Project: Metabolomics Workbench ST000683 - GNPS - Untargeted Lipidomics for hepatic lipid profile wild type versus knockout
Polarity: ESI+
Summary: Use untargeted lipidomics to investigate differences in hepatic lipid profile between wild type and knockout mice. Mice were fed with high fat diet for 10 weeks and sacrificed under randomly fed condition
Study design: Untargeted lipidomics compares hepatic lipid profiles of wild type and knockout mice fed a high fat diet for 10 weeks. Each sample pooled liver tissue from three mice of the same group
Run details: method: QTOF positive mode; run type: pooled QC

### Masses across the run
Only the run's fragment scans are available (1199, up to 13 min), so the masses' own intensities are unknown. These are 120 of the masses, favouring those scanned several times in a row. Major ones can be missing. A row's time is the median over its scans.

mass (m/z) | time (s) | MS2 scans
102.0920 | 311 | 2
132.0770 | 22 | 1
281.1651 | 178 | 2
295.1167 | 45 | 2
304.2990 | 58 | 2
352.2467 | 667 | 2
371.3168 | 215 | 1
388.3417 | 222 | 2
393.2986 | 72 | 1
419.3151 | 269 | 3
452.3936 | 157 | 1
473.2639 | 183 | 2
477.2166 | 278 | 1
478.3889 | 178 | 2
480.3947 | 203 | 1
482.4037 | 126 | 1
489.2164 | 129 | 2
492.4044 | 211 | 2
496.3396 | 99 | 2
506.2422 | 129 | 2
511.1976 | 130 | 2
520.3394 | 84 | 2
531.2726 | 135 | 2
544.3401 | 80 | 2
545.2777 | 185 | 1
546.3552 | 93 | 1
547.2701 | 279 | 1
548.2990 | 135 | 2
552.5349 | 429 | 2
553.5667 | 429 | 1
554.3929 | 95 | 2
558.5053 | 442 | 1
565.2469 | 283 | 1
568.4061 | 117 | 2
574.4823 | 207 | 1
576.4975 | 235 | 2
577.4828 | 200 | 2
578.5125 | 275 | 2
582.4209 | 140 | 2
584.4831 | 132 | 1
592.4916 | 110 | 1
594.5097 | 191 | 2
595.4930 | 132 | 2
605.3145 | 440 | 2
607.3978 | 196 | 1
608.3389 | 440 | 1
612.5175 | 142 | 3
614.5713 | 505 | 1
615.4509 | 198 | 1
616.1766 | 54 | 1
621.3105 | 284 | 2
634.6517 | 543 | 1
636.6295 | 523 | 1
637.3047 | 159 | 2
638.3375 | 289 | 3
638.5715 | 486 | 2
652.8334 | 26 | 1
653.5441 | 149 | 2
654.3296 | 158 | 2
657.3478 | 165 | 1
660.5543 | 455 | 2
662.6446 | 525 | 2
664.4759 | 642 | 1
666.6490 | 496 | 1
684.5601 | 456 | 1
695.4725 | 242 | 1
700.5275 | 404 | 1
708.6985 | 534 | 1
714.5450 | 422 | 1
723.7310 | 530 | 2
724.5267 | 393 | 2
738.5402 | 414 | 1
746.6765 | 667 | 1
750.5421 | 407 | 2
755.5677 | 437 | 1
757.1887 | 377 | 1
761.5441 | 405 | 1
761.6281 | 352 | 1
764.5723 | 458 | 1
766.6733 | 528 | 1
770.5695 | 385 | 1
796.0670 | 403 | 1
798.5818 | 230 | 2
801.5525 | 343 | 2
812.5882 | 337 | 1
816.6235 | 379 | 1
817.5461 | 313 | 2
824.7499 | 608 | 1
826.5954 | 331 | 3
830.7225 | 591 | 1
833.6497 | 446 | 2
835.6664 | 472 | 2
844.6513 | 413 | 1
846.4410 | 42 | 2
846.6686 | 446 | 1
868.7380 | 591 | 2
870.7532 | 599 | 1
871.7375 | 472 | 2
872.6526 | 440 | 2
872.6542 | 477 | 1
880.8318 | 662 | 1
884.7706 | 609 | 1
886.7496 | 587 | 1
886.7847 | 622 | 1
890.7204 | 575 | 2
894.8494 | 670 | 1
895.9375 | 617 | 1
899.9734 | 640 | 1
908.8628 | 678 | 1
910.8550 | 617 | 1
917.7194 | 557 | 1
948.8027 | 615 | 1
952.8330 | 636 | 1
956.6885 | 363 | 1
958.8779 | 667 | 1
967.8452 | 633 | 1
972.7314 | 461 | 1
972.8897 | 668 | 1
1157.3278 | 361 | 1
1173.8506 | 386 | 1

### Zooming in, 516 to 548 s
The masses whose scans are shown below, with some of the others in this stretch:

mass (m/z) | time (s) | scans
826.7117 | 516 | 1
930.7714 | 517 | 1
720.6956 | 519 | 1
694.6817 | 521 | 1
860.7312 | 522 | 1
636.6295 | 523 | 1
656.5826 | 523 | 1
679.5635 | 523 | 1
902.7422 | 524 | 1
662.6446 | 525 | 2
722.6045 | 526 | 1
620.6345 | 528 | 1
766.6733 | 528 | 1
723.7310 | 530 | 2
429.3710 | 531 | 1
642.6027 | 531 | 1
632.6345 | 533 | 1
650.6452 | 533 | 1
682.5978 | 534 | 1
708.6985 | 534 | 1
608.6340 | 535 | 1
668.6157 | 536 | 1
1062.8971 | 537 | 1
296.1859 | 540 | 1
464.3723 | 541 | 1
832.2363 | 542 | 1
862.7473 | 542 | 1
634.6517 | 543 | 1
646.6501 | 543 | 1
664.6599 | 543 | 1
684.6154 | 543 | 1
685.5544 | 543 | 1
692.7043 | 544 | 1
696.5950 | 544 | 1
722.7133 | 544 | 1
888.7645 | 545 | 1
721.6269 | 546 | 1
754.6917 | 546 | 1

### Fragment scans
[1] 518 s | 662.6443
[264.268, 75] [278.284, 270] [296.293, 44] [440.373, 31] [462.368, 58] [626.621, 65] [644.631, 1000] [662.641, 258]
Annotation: A weak lead: Cer 43:2;O2, C43H83NO3, [M+H]+.
Assigned peaks: m/z 264.268 C18H34N+; m/z 278.284 C19H36N+; m/z 296.293 C19H38NO+; m/z 626.621 C43H80NO+ (loss of 2 H2O); m/z 644.631 C43H82NO2+ (loss of H2O); m/z 662.641 C43H84NO3+ precursor

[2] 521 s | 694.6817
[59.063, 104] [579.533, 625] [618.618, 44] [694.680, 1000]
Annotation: Likely inorganic or metal-containing ion.

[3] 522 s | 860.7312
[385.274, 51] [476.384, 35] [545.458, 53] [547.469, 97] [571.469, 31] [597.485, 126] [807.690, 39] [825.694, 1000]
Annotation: Likely formula C53H94O7 ([M+NH4]+, ion C53H98NO7+). Likely class: Glycerolipids.
Assigned peaks: m/z 385.274 C25H37O3+; m/z 545.458 C35H61O4+; m/z 547.469 C35H63O4+; m/z 825.694 C53H93O6+ (loss of H2O + NH3)

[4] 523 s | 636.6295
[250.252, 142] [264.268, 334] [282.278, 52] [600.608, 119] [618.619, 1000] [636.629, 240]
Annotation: Lipid: Cer 41:1;O2 (C41H81NO3, [M+H]+). Only the total of carbons and double bonds is known.
Assigned peaks: m/z 250.252 C17H32N+; m/z 264.268 C18H34N+; m/z 282.278 C18H36NO+; m/z 600.608 C41H78NO+ (loss of 2 H2O); m/z 618.619 C41H80NO2+ (loss of H2O); m/z 636.629 C41H82NO3+ precursor

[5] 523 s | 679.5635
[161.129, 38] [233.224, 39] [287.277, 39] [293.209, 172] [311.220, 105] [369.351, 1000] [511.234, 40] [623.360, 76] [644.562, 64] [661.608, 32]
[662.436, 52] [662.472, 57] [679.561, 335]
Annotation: Ion formula probably C45H75O4+. A better scan would help confirm this.
Assigned peaks: m/z 311.220 C18H31O4+; m/z 369.351 C27H45+; m/z 679.561 C45H75O4+ precursor

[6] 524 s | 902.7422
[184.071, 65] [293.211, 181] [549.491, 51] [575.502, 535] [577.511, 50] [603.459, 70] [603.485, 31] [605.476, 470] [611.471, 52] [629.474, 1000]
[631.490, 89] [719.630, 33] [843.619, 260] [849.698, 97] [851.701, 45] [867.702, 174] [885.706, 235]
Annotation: Composition C55H100NO8+; not identified further.

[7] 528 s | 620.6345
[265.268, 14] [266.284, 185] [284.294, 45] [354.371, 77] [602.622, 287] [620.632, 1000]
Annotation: Composition C41H82NO2+; not identified further. Likely class: Sphingolipids.
Assigned peaks: m/z 266.284 C18H36N+; m/z 284.294 C18H38NO+; m/z 602.622 C41H80NO+ (loss of H2O); m/z 620.632 C41H82NO2+ precursor

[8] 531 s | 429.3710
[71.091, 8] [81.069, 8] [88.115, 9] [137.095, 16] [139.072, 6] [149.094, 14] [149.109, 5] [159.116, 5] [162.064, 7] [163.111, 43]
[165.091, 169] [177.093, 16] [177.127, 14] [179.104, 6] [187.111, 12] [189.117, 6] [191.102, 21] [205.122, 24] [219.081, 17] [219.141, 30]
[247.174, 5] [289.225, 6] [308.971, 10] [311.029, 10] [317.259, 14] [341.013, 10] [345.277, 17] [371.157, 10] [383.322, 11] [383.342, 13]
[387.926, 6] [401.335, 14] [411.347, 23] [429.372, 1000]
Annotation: Composition C29H49O2+; not identified further.
Assigned peaks: m/z 163.111 C11H15O+; m/z 165.091 C10H13O2+; m/z 177.127 C12H17O+; m/z 187.111 C13H15O+; m/z 205.122 C13H17O2+; m/z 345.277 C23H37O2+ (loss of C6H12); m/z 429.372 C29H49O2+ precursor

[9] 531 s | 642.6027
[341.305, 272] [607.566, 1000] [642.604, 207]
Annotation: Fragments are those of a diacylglycerol. Mass fits DG 18:0_18:0, C39H76O5, as [M+NH4]+.
Assigned peaks: m/z 341.305 C21H41O3+; m/z 607.566 C39H75O4+ (loss of H2O + NH3); m/z 642.604 C39H80NO5+ precursor

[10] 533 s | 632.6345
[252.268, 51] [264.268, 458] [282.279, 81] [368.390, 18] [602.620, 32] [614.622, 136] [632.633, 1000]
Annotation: Composition C42H82NO2+; not identified further. Likely class: Sphingolipids.
Assigned peaks: m/z 252.268 C17H34N+; m/z 264.268 C18H34N+; m/z 282.279 C18H36NO+; m/z 602.620 C41H80NO+ (loss of CH2O); m/z 614.622 C42H80NO+ (loss of H2O); m/z 632.633 C42H82NO2+ precursor

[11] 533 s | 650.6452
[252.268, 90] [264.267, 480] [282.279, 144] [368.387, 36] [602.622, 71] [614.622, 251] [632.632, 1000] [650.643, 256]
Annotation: Cer 18:1;O2/24:0, C42H83NO3, [M+H]+; ceramide by its class-specific fragments. Double-bond positions are not determined.
Assigned peaks: m/z 252.268 C17H34N+; m/z 264.267 C18H34N+; m/z 282.279 C18H36NO+; m/z 602.622 C41H80NO+ (loss of CH4O2); m/z 614.622 C42H80NO+ (loss of 2 H2O); m/z 632.632 C42H82NO2+ (loss of H2O); m/z 650.643 C42H84NO3+ precursor

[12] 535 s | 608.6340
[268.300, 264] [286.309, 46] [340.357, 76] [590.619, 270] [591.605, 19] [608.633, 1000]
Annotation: Likely formula C40H81NO2 ([M+H]+, ion C40H82NO2+). Likely class: Fatty Acyls.
Assigned peaks: m/z 268.300 C18H38N+; m/z 286.309 C18H40NO+; m/z 340.357 C22H46NO+; m/z 591.605 C40H79O2+ (loss of NH3); m/z 608.633 C40H82NO2+ precursor

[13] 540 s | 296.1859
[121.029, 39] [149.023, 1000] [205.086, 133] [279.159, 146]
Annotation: [M+NH4]+ of C16H22O4; probably Dibutyl phthalate, CCCCOC(=O)c1ccccc1C(=O)OCCCC or a near isomer. Likely class: Benzene and substituted derivatives.
Ranked candidates for C16H22O4 [M+NH4]+: Dibutyl phthalate, CCCCOC(=O)c1ccccc1C(=O)OCCCC 45%; Diisobutyl phthalate, CC(C)COC(=O)c1ccccc1C(=O)OCC(C)C 3%; not listed 52%
Assigned peaks: m/z 149.023 C8H5O3+; m/z 279.159 C16H23O4+ (loss of NH3)

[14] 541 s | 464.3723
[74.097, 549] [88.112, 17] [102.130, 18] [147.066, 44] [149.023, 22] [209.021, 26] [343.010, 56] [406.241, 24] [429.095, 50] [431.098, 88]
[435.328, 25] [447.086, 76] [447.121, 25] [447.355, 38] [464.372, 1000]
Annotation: Ion formula probably C28H50NO4+. Likely class: Steroids and steroid derivatives.
Assigned peaks: m/z 74.097 C4H12N+; m/z 147.066 C6H11O4+; m/z 149.023 C8H5O3+; m/z 464.372 C28H50NO4+ precursor

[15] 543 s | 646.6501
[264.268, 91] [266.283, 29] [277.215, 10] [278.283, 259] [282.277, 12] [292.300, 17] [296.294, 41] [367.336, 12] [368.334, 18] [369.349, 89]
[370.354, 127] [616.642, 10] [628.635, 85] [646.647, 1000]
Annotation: Composition C43H84NO2+; not identified further. Likely class: Sphingolipids.
Assigned peaks: m/z 264.268 C18H34N+; m/z 266.283 C18H36N+; m/z 278.283 C19H36N+; m/z 292.300 C20H38N+; m/z 296.294 C19H38NO+; m/z 628.635 C43H82NO+ (loss of H2O); m/z 646.647 C43H84NO2+ precursor

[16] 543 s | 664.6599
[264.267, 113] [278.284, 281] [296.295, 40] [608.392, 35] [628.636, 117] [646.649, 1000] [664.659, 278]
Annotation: Likely formula C43H85NO3 ([M+H]+, ion C43H86NO3+). Likely class: Sphingolipids.
Assigned peaks: m/z 264.267 C18H34N+; m/z 278.284 C19H36N+; m/z 296.295 C19H38NO+; m/z 628.636 C43H82NO+ (loss of 2 H2O); m/z 646.649 C43H84NO2+ (loss of H2O); m/z 664.659 C43H86NO3+ precursor

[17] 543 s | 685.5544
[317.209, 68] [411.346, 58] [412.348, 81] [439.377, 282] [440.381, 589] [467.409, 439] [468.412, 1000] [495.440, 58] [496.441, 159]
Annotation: Ion formula probably C45H74NaO3+. Another ion of the same compound would help confirm this. Some main peaks are unassigned, so the spectrum may be mixed.

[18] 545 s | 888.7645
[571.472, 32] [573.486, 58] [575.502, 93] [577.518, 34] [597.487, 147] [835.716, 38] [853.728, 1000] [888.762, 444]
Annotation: Likely formula C55H98O7 ([M+NH4]+, ion C55H102NO7+). Likely class: Glycerolipids.
Assigned peaks: m/z 573.486 C37H65O4+; m/z 575.502 C37H67O4+; m/z 853.728 C55H97O6+ (loss of H2O + NH3); m/z 888.762 C55H102NO7+ precursor

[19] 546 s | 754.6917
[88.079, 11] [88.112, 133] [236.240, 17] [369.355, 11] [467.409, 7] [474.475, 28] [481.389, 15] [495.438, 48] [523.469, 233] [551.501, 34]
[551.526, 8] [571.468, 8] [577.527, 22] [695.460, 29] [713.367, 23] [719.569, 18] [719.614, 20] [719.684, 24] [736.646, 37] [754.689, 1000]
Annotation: Composition C46H92NO6+; not identified further.

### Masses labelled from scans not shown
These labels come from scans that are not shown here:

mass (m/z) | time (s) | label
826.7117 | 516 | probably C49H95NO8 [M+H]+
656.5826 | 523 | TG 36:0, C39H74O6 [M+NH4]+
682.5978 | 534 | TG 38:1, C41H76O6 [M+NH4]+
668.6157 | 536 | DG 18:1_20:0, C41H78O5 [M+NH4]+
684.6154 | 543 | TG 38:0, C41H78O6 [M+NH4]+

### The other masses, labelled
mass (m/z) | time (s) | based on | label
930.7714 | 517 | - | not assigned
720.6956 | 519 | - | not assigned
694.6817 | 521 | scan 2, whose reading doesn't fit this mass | not assigned
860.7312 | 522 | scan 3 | probably C53H94O7 [M+NH4]+
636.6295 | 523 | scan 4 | Cer 41:1;O2, C41H81NO3 [M+H]+
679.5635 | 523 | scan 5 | tentatively C45H75O4+
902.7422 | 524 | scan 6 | probably C55H100NO8+
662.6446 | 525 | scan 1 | tentatively Cer 43:2;O2, C43H83NO3 [M+H]+
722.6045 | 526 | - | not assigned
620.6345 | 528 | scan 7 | C41H82NO2+
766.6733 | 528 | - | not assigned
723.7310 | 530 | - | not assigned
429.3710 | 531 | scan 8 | C29H49O2+
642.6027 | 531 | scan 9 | DG 18:0_18:0, C39H76O5 [M+NH4]+
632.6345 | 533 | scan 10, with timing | probably [M+H-H2O]+ of the molecule that gives 650.6452 (Cer 18:1;O2/24:0)
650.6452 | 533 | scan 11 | Cer 18:1;O2/24:0, C42H83NO3 [M+H]+
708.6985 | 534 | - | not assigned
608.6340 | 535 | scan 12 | probably C40H81NO2 [M+H]+
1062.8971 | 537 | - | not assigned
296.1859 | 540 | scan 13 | likely Dibutyl phthalate or an isomer, C16H22O4 [M+NH4]+, usually a lab contaminant
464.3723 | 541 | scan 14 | tentatively C28H50NO4+
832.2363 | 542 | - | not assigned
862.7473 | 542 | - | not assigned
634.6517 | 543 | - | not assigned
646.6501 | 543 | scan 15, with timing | probably [M+H-H2O]+ of the molecule that gives 664.6599 (C43H85NO3)
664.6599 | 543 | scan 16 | probably C43H85NO3 [M+H]+
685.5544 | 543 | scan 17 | tentatively C45H74NaO3+ (the spectrum may be mixed)
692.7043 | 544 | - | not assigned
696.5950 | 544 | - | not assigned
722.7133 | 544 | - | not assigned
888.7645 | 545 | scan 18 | probably C55H98O7 [M+NH4]+
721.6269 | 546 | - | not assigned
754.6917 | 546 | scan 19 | probably C46H92NO6+

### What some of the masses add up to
- At 533 s, 2 masses probably come from one molecule, Cer 18:1;O2/24:0 (C42H83NO3): 650.6452 [M+H]+ and 632.6345 [M+H-H2O]+.
- At 543 s, 2 masses probably come from one molecule, C43H85NO3: 664.6599 [M+H]+ and 646.6501 [M+H-H2O]+.